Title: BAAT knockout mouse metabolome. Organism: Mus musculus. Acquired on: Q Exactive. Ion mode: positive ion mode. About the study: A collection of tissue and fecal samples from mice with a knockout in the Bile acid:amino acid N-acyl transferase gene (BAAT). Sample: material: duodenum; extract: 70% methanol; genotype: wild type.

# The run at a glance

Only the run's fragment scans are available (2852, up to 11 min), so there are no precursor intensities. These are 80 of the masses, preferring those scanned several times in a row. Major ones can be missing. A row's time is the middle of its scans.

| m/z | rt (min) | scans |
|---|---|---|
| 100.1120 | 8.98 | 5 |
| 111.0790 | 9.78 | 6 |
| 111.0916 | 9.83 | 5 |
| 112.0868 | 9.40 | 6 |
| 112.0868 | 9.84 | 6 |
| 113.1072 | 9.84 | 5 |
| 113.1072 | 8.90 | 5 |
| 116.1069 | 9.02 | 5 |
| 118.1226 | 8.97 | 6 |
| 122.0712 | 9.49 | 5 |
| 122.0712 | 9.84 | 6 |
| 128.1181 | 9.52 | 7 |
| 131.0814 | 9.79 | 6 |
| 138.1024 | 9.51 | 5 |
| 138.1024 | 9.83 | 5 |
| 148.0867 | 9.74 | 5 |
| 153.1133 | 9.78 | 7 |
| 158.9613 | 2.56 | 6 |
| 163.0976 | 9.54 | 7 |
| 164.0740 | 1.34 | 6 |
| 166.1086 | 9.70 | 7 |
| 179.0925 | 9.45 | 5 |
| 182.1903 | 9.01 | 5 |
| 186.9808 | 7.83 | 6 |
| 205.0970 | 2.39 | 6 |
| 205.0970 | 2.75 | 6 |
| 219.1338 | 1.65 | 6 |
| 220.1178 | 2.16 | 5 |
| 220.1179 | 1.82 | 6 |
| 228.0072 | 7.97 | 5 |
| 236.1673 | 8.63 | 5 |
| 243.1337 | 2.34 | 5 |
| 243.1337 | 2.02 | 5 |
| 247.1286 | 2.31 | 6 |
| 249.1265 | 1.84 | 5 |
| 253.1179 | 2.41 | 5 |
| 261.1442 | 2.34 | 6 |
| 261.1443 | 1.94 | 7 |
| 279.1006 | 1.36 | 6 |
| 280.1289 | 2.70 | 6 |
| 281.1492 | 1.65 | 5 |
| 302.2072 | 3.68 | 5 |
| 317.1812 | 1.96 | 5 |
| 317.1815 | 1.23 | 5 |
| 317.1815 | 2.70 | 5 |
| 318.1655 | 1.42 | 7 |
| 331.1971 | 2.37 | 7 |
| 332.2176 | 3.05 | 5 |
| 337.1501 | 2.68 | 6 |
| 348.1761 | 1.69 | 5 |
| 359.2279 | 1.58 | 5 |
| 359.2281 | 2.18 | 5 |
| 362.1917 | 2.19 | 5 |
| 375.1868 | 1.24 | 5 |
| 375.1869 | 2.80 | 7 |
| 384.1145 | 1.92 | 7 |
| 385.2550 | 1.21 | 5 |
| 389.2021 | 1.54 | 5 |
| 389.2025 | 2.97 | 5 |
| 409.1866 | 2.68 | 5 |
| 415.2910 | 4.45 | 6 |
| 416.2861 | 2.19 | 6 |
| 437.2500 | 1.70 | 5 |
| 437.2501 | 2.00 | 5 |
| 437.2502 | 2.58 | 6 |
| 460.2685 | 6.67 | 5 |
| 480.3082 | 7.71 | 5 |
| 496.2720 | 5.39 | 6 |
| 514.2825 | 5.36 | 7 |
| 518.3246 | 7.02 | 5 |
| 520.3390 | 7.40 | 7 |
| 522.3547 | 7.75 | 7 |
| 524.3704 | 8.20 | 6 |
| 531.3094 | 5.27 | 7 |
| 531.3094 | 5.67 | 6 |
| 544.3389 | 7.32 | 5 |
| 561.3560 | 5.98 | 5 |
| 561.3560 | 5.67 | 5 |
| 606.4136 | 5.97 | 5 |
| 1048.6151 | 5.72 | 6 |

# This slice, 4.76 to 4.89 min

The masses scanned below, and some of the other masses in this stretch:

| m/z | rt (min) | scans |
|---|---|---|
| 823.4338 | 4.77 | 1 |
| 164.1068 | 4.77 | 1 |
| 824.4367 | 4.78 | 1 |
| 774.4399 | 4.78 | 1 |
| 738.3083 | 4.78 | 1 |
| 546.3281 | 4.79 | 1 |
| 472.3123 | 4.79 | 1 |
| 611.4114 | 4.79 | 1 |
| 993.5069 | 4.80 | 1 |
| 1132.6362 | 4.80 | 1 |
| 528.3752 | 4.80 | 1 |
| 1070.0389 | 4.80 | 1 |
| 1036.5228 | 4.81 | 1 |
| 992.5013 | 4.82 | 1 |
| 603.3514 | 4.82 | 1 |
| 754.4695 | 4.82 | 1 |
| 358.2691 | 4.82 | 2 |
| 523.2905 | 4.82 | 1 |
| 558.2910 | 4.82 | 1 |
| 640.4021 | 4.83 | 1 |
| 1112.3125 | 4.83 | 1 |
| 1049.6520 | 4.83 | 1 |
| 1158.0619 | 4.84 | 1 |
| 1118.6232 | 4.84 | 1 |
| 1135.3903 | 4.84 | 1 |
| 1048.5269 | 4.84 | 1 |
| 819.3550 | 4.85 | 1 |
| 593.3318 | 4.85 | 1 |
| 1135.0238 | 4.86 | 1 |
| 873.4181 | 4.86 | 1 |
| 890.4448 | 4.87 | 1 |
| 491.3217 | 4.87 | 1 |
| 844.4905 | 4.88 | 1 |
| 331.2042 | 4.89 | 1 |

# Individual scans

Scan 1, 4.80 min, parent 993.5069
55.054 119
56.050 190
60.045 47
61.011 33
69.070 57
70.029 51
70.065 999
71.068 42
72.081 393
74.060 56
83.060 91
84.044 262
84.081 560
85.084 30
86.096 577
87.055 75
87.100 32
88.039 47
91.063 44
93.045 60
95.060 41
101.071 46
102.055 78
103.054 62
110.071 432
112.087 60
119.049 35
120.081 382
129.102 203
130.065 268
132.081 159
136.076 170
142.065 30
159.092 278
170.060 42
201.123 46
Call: By mass alone: 159.092 C10H11N2+, 136.076 C8H10NO+, 132.081 C9H10N+, 130.065 C9H8N+, 129.102 C6H13N2O+, 120.081 C8H10N+, 112.087 C5H10N3+, 110.071 C5H8N3+, 103.054 C8H7+, 102.055 C4H8NO2+, 93.045 C5H5N2+, 87.055 C3H7N2O+, 86.096 C5H12N+, 84.081 C5H10N+, 84.044 C4H6NO+, 83.060 C4H7N2+, 74.060 C3H8NO+, 72.081 C4H10N+, 70.065 C4H8N+, 70.029 C3H4NO+, 69.070 C5H9+, 56.050 C3H6N+, 55.054 C4H7+. Often a marker: 159.092 (tryptophan immonium), 136.076 (tyrosine immonium), 130.065 (indole methylene); isomers are possible.

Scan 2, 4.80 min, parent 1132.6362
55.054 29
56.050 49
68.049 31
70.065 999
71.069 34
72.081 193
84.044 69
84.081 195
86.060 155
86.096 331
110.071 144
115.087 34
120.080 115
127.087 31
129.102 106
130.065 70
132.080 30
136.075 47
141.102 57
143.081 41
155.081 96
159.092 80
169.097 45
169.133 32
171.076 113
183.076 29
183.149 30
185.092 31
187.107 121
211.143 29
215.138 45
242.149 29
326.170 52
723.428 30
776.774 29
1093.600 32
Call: By mass alone: 171.076 C7H11N2O3+, 159.092 C10H11N2+, 155.081 C7H11N2O2+, 141.102 C7H13N2O+, 130.065 C9H8N+, 129.102 C6H13N2O+, 120.080 C8H10N+, 110.071 C5H8N3+, 86.096 C5H12N+, 86.060 C4H8NO+, 84.081 C5H10N+, 84.044 C4H6NO+, 72.081 C4H10N+, 70.065 C4H8N+. Often a marker: 86.096 (leucine or isoleucine immonium), 84.081 (lysine or pipecolate immonium), 70.065 (proline immonium); isomers are possible.

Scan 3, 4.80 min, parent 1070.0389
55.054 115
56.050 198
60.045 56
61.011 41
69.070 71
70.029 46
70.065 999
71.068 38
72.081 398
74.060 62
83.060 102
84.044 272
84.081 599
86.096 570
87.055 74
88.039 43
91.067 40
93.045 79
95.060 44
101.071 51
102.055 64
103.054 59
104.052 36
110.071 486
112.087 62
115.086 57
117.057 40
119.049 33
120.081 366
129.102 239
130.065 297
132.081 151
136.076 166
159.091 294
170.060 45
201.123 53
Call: By mass alone: 159.091 C10H11N2+, 136.076 C8H10NO+, 132.081 C9H10N+, 130.065 C9H8N+, 129.102 C6H13N2O+, 120.081 C8H10N+, 115.086 C5H11N2O+, 112.087 C5H10N3+, 110.071 C5H8N3+, 103.054 C8H7+, 102.055 C4H8NO2+, 101.071 C4H9N2O+, 93.045 C5H5N2+, 87.055 C3H7N2O+, 86.096 C5H12N+, 84.081 C5H10N+, 84.044 C4H6NO+, 83.060 C4H7N2+, 74.060 C3H8NO+, 72.081 C4H10N+, 70.065 C4H8N+, 69.070 C5H9+, 60.045 C2H6NO+, 56.050 C3H6N+, 55.054 C4H7+. Often a marker: 159.091 (tryptophan immonium), 136.076 (tyrosine immonium), 130.065 (indole methylene); isomers are possible.

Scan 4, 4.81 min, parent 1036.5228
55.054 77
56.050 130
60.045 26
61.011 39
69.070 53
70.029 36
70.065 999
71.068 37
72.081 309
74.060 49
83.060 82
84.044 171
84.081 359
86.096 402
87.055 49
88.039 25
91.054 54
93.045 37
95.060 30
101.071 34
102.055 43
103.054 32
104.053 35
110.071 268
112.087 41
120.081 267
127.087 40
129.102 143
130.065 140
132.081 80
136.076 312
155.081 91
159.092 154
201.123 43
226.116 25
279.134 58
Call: By mass alone: 159.092 C10H11N2+, 155.081 C7H11N2O2+, 136.076 C8H10NO+, 132.081 C9H10N+, 130.065 C9H8N+, 129.102 C6H13N2O+, 120.081 C8H10N+, 110.071 C5H8N3+, 91.054 C7H7+, 86.096 C5H12N+, 84.081 C5H10N+, 84.044 C4H6NO+, 83.060 C4H7N2+, 72.081 C4H10N+, 70.065 C4H8N+, 69.070 C5H9+, 56.050 C3H6N+, 55.054 C4H7+. Often a marker: 159.092 (tryptophan immonium), 136.076 (tyrosine immonium), 120.081 (phenylalanine immonium); isomers are possible.

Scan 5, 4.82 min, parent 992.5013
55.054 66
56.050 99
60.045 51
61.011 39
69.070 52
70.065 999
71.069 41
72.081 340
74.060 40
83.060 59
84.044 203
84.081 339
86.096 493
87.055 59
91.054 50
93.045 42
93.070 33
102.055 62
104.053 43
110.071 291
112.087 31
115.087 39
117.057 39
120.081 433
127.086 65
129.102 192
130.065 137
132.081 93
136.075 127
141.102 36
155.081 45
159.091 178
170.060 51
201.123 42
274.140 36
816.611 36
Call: By mass alone: 159.091 C10H11N2+, 136.075 C8H10NO+, 132.081 C9H10N+, 130.065 C9H8N+, 129.102 C6H13N2O+, 127.086 C6H11N2O+, 120.081 C8H10N+, 110.071 C5H8N3+, 102.055 C4H8NO2+, 87.055 C3H7N2O+, 86.096 C5H12N+, 84.081 C5H10N+, 84.044 C4H6NO+, 83.060 C4H7N2+, 72.081 C4H10N+, 70.065 C4H8N+, 69.070 C5H9+, 60.045 C2H6NO+, 56.050 C3H6N+, 55.054 C4H7+. Often a marker: 159.091 (tryptophan immonium), 120.081 (phenylalanine immonium), 110.071 (histidine immonium); isomers are possible.

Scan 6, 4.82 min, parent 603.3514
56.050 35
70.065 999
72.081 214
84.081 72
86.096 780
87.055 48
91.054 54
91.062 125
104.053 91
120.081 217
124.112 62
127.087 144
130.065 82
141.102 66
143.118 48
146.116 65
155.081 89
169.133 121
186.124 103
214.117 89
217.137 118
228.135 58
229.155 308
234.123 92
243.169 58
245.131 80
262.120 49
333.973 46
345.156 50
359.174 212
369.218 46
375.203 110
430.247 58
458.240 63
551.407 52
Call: By mass alone: 169.133 C9H17N2O+, 155.081 C7H11N2O2+, 141.102 C7H13N2O+, 130.065 C9H8N+, 127.087 C6H11N2O+, 124.112 C8H14N+, 120.081 C8H10N+, 91.054 C7H7+, 86.096 C5H12N+, 84.081 C5H10N+, 72.081 C4H10N+, 70.065 C4H8N+. Often a marker: 120.081 (phenylalanine immonium), 86.096 (leucine or isoleucine immonium), 70.065 (proline immonium); isomers are possible.

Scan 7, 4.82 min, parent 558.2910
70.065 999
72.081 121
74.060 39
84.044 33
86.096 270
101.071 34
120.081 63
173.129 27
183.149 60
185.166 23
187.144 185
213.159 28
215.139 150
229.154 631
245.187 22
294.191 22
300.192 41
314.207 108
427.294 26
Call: Ion C28H40N5O7+, likely [M+H]+ of C28H39N5O7; structure open. (p = 0.73).
Possible structures for C28H39N5O7 [M+H]+ (probability):
  CCC(C)C(NC(=O)C1CCCN1C(=O)C(C)NC(=O)C(Cc1ccccc1)NC(=O)C1CCC(=O)N1)C(=O)O (in silico) (0.12)
  CC(C)CC(NC(=O)C1CCCN1C(=O)C(C)NC(=O)C(Cc1ccccc1)NC(=O)C1CCC(=O)N1)C(=O)O (in silico) (0.05)
  something else (0.83)
Peak formulas, by exact mass:
  m/z 70.065 C4H8N+
  m/z 72.081 C4H10N+
  m/z 86.096 C5H12N+
  m/z 120.081 C8H10N+
  m/z 183.149 C10H19N2O+
  m/z 187.144 C9H19N2O2+
  m/z 215.139 C10H19N2O3+
  m/z 229.154 C11H21N2O3+
  m/z 300.192 C14H26N3O4+
  m/z 314.207 C15H28N3O4+

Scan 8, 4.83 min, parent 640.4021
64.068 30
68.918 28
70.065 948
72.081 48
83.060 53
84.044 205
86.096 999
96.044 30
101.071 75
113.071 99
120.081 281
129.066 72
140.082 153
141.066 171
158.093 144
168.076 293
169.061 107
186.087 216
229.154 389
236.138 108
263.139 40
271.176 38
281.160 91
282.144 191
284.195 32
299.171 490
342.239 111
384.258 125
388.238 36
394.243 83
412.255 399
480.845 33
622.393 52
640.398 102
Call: Ion C30H54N7O8+, likely [M+H]+ of C30H53N7O8; structure open. (p = 0.76).
Peak formulas, by exact mass:
  m/z 70.065 C4H8N+
  m/z 72.081 C4H10N+
  m/z 83.060 C4H7N2+
  m/z 84.044 C4H6NO+
  m/z 86.096 C5H12N+
  m/z 101.071 C4H9N2O+
  m/z 113.071 C5H9N2O+
  m/z 120.081 C8H10N+
  m/z 129.066 C5H9N2O2+
  m/z 140.082 C6H10N3O+
  m/z 141.066 C6H9N2O2+
  m/z 158.093 C6H12N3O2+
  m/z 168.076 C7H10N3O2+
  m/z 169.061 C7H9N2O3+
  m/z 186.087 C7H12N3O3+
  m/z 229.154 C11H21N2O3+
  m/z 236.138 C12H18N3O2+
  m/z 384.258 C17H38NO8+
  m/z 412.255 C19H34N5O5+
  m/z 622.393 C30H52N7O7+ loss of H2O
  m/z 640.398 C30H54N7O8+ precursor

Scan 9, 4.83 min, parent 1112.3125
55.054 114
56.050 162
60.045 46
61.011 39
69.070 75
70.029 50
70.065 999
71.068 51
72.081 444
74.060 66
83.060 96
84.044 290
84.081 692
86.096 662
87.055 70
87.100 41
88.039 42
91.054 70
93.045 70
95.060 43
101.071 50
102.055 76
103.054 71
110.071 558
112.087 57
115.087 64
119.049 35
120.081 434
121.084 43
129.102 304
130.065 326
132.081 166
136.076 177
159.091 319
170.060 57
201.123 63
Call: By mass alone: 159.091 C10H11N2+, 136.076 C8H10NO+, 132.081 C9H10N+, 130.065 C9H8N+, 129.102 C6H13N2O+, 120.081 C8H10N+, 115.087 C5H11N2O+, 112.087 C5H10N3+, 110.071 C5H8N3+, 103.054 C8H7+, 102.055 C4H8NO2+, 101.071 C4H9N2O+, 93.045 C5H5N2+, 91.054 C7H7+, 87.055 C3H7N2O+, 86.096 C5H12N+, 84.081 C5H10N+, 84.044 C4H6NO+, 83.060 C4H7N2+, 74.060 C3H8NO+, 72.081 C4H10N+, 70.065 C4H8N+, 70.029 C3H4NO+, 69.070 C5H9+, 56.050 C3H6N+, 55.054 C4H7+. Often a marker: 159.091 (tryptophan immonium), 136.076 (tyrosine immonium), 130.065 (indole methylene); isomers are possible.

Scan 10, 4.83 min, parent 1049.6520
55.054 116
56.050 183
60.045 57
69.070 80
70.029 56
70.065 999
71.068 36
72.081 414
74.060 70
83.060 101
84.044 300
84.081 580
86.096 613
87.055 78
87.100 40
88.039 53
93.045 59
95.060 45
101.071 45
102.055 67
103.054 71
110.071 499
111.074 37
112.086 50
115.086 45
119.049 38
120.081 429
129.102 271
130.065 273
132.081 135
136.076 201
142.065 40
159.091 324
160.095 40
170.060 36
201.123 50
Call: By mass alone: 159.091 C10H11N2+, 136.076 C8H10NO+, 132.081 C9H10N+, 130.065 C9H8N+, 129.102 C6H13N2O+, 120.081 C8H10N+, 110.071 C5H8N3+, 103.054 C8H7+, 102.055 C4H8NO2+, 93.045 C5H5N2+, 88.039 C3H6NO2+, 87.055 C3H7N2O+, 86.096 C5H12N+, 84.081 C5H10N+, 84.044 C4H6NO+, 83.060 C4H7N2+, 74.060 C3H8NO+, 72.081 C4H10N+, 70.065 C4H8N+, 70.029 C3H4NO+, 69.070 C5H9+, 60.045 C2H6NO+, 56.050 C3H6N+, 55.054 C4H7+. Often a marker: 159.091 (tryptophan immonium), 136.076 (tyrosine immonium), 130.065 (indole methylene); isomers are possible.

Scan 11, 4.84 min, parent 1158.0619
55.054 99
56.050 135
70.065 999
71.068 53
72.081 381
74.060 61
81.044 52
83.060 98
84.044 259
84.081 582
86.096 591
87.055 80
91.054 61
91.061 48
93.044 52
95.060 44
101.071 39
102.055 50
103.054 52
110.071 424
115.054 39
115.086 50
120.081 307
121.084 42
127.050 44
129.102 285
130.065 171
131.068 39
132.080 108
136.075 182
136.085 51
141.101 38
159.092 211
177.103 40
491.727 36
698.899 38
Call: By mass alone: 159.092 C10H11N2+, 136.075 C8H10NO+, 132.080 C9H10N+, 130.065 C9H8N+, 129.102 C6H13N2O+, 120.081 C8H10N+, 110.071 C5H8N3+, 103.054 C8H7+, 93.044 C5H5N2+, 91.054 C7H7+, 87.055 C3H7N2O+, 86.096 C5H12N+, 84.081 C5H10N+, 84.044 C4H6NO+, 83.060 C4H7N2+, 81.044 C4H5N2+, 74.060 C3H8NO+, 72.081 C4H10N+, 70.065 C4H8N+, 56.050 C3H6N+, 55.054 C4H7+. Often a marker: 159.092 (tryptophan immonium), 136.075 (tyrosine immonium), 130.065 (indole methylene); isomers are possible.

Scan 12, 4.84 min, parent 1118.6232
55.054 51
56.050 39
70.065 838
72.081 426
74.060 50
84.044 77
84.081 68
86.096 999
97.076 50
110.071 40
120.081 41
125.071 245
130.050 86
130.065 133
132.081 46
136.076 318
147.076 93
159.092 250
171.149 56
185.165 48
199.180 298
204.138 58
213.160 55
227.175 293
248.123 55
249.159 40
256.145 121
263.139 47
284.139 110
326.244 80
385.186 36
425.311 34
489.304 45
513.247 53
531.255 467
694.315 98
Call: Ion C56H84N11O13+, likely [M+H]+ of C56H83N11O13; structure open. (p = 0.72). Likely class: Polypeptides.
Possible structures for C56H83N11O13 [M+H]+ (probability):
  CC(C)CC(N)C(=O)NC(CC(C)C)C(=O)NC(C(=O)NC(C(=O)NC(Cc1ccc(O)cc1)C(=O)N1CCCC1C(=O)NC(Cc1c[nH]c2ccccc12)C(=O)NC(C(=O)NC(CCC(N)=O)C(=O)O)C(C)O)C(C)C)C(C)C (in silico) (0.16)
  something else (0.84)
Peak formulas, by exact mass:
  m/z 55.054 C4H7+
  m/z 70.065 C4H8N+
  m/z 72.081 C4H10N+
  m/z 74.060 C3H8NO+
  m/z 84.044 C4H6NO+
  m/z 84.081 C5H10N+
  m/z 86.096 C5H12N+
  m/z 97.076 C5H9N2+
  m/z 120.081 C8H10N+
  m/z 125.071 C6H9N2O+
  m/z 130.050 C5H8NO3+
  m/z 130.065 C9H8N+
  m/z 132.081 C9H10N+
  m/z 136.076 C8H10NO+
  m/z 147.076 C5H11N2O3+
  m/z 159.092 C10H11N2+
  m/z 171.149 C9H19N2O+
  m/z 185.165 C10H21N2O+
  m/z 199.180 C11H23N2O+
  m/z 204.138 C13H18NO+
  m/z 213.160 C11H21N2O2+
  m/z 227.175 C12H23N2O2+
  m/z 248.123 C9H18N3O5+
  m/z 256.145 C15H18N3O+
  m/z 263.139 C14H19N2O3+
  m/z 284.139 C16H18N3O2+
  m/z 326.244 C17H32N3O3+

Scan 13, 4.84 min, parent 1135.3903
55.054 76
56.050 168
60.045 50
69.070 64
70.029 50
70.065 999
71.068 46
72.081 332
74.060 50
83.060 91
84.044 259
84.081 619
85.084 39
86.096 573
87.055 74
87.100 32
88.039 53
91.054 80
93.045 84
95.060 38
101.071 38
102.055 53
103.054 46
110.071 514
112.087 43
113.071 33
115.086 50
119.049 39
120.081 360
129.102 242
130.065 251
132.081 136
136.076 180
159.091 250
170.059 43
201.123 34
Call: By mass alone: 159.091 C10H11N2+, 136.076 C8H10NO+, 132.081 C9H10N+, 130.065 C9H8N+, 129.102 C6H13N2O+, 120.081 C8H10N+, 115.086 C5H11N2O+, 110.071 C5H8N3+, 102.055 C4H8NO2+, 93.045 C5H5N2+, 91.054 C7H7+, 88.039 C3H6NO2+, 87.055 C3H7N2O+, 86.096 C5H12N+, 84.081 C5H10N+, 84.044 C4H6NO+, 83.060 C4H7N2+, 72.081 C4H10N+, 70.065 C4H8N+, 70.029 C3H4NO+, 69.070 C5H9+, 60.045 C2H6NO+, 56.050 C3H6N+, 55.054 C4H7+. Often a marker: 159.091 (tryptophan immonium), 136.076 (tyrosine immonium), 130.065 (indole methylene); isomers are possible.

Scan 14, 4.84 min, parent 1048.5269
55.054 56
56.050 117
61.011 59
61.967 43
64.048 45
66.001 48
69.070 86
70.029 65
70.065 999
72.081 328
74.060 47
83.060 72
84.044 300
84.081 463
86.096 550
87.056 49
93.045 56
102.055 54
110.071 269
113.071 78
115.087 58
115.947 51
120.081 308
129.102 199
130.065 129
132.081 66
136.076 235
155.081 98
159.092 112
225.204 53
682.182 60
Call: By mass alone: 159.092 C10H11N2+, 155.081 C7H11N2O2+, 136.076 C8H10NO+, 130.065 C9H8N+, 129.102 C6H13N2O+, 120.081 C8H10N+, 115.087 C5H11N2O+, 113.071 C5H9N2O+, 110.071 C5H8N3+, 102.055 C4H8NO2+, 93.045 C5H5N2+, 86.096 C5H12N+, 84.081 C5H10N+, 84.044 C4H6NO+, 83.060 C4H7N2+, 72.081 C4H10N+, 70.065 C4H8N+, 70.029 C3H4NO+, 69.070 C5H9+, 56.050 C3H6N+, 55.054 C4H7+. Often a marker: 136.076 (tyrosine immonium), 120.081 (phenylalanine immonium), 110.071 (histidine immonium); isomers are possible.

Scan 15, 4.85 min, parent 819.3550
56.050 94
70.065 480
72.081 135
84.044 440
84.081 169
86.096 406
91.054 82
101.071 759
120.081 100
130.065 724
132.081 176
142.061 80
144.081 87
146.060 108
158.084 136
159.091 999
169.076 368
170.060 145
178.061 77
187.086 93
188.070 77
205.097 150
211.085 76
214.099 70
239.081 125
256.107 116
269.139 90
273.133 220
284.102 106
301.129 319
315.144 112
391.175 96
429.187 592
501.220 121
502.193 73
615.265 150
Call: By mass alone: 159.091 C10H11N2+, 144.081 C10H10N+, 142.061 C5H8N3O2+, 132.081 C9H10N+, 130.065 C9H8N+, 120.081 C8H10N+, 101.071 C4H9N2O+, 91.054 C7H7+, 86.096 C5H12N+, 84.081 C5H10N+, 84.044 C4H6NO+, 72.081 C4H10N+, 70.065 C4H8N+, 56.050 C3H6N+. Often a marker: 159.091 (tryptophan immonium), 130.065 (indole methylene), 86.096 (leucine or isoleucine immonium); isomers are possible.

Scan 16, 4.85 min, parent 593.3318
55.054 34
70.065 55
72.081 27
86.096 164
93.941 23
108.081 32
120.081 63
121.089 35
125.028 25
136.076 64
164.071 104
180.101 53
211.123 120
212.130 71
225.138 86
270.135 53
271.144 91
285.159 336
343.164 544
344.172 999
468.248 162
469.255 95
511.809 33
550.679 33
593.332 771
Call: Ion C33H45N4O6+, likely [M+H]+ of C33H44N4O6; structure open. (p = 0.73). Likely class: Tetrapyrroles and derivatives.
Possible structures for C33H44N4O6 [M+H]+ (probability):
  CCC1=C(C)C(CC2=NC(=Cc3[nH]c(CC4NC(=O)C(C)C4CC)c(C)c3CCC(=O)O)C(CCC(=O)O)=C2C)NC1=O (in silico) (0.17)
  something else (0.83)
Peak formulas, by exact mass:
  m/z 70.065 C4H8N+
  m/z 86.096 C5H12N+
  m/z 120.081 C8H10N+
  m/z 136.076 C8H10NO+
  m/z 164.071 C9H10NO2+
  m/z 180.101 C10H14NO2+
  m/z 211.123 C14H15N2+
  m/z 225.138 C15H17N2+
  m/z 271.144 C16H19N2O2+
  m/z 285.159 C17H21N2O2+
  m/z 343.164 C19H23N2O4+
  m/z 344.172 C19H24N2O4+•
  m/z 468.248 C26H34N3O5+ loss of C7H11NO
  m/z 593.332 C33H45N4O6+ precursor

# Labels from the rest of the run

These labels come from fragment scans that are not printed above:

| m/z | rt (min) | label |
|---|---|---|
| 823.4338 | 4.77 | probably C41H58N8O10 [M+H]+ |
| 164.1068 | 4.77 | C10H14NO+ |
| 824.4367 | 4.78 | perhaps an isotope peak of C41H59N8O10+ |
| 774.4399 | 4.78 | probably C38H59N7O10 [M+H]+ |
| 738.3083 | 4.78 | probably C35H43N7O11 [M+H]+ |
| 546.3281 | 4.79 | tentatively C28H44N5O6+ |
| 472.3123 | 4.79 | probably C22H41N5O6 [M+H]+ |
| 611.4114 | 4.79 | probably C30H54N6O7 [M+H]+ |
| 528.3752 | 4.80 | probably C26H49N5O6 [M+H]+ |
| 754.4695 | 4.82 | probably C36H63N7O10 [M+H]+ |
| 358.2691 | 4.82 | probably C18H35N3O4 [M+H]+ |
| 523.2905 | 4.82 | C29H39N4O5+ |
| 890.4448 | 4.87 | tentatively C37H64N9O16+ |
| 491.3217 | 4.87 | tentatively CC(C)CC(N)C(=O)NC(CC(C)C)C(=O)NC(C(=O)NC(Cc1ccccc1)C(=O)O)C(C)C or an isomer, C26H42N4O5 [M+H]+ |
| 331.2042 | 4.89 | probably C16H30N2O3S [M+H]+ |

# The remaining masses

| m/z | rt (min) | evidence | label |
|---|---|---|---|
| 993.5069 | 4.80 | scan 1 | unknown |
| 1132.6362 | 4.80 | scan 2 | unknown |
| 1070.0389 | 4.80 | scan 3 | unknown |
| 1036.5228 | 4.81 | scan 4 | unknown |
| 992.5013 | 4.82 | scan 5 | unknown |
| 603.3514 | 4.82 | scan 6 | unknown |
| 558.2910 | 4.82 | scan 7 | probably C28H39N5O7 [M+H]+ |
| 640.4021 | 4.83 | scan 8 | probably C30H53N7O8 [M+H]+ |
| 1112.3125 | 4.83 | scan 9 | unknown |
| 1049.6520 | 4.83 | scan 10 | unknown |
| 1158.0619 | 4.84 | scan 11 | unknown |
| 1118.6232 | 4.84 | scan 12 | probably C56H83N11O13 [M+H]+ |
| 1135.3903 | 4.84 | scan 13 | unknown |
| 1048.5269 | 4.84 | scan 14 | unknown |
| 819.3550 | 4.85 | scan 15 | unknown |
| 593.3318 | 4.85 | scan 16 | probably C33H44N4O6 [M+H]+ |
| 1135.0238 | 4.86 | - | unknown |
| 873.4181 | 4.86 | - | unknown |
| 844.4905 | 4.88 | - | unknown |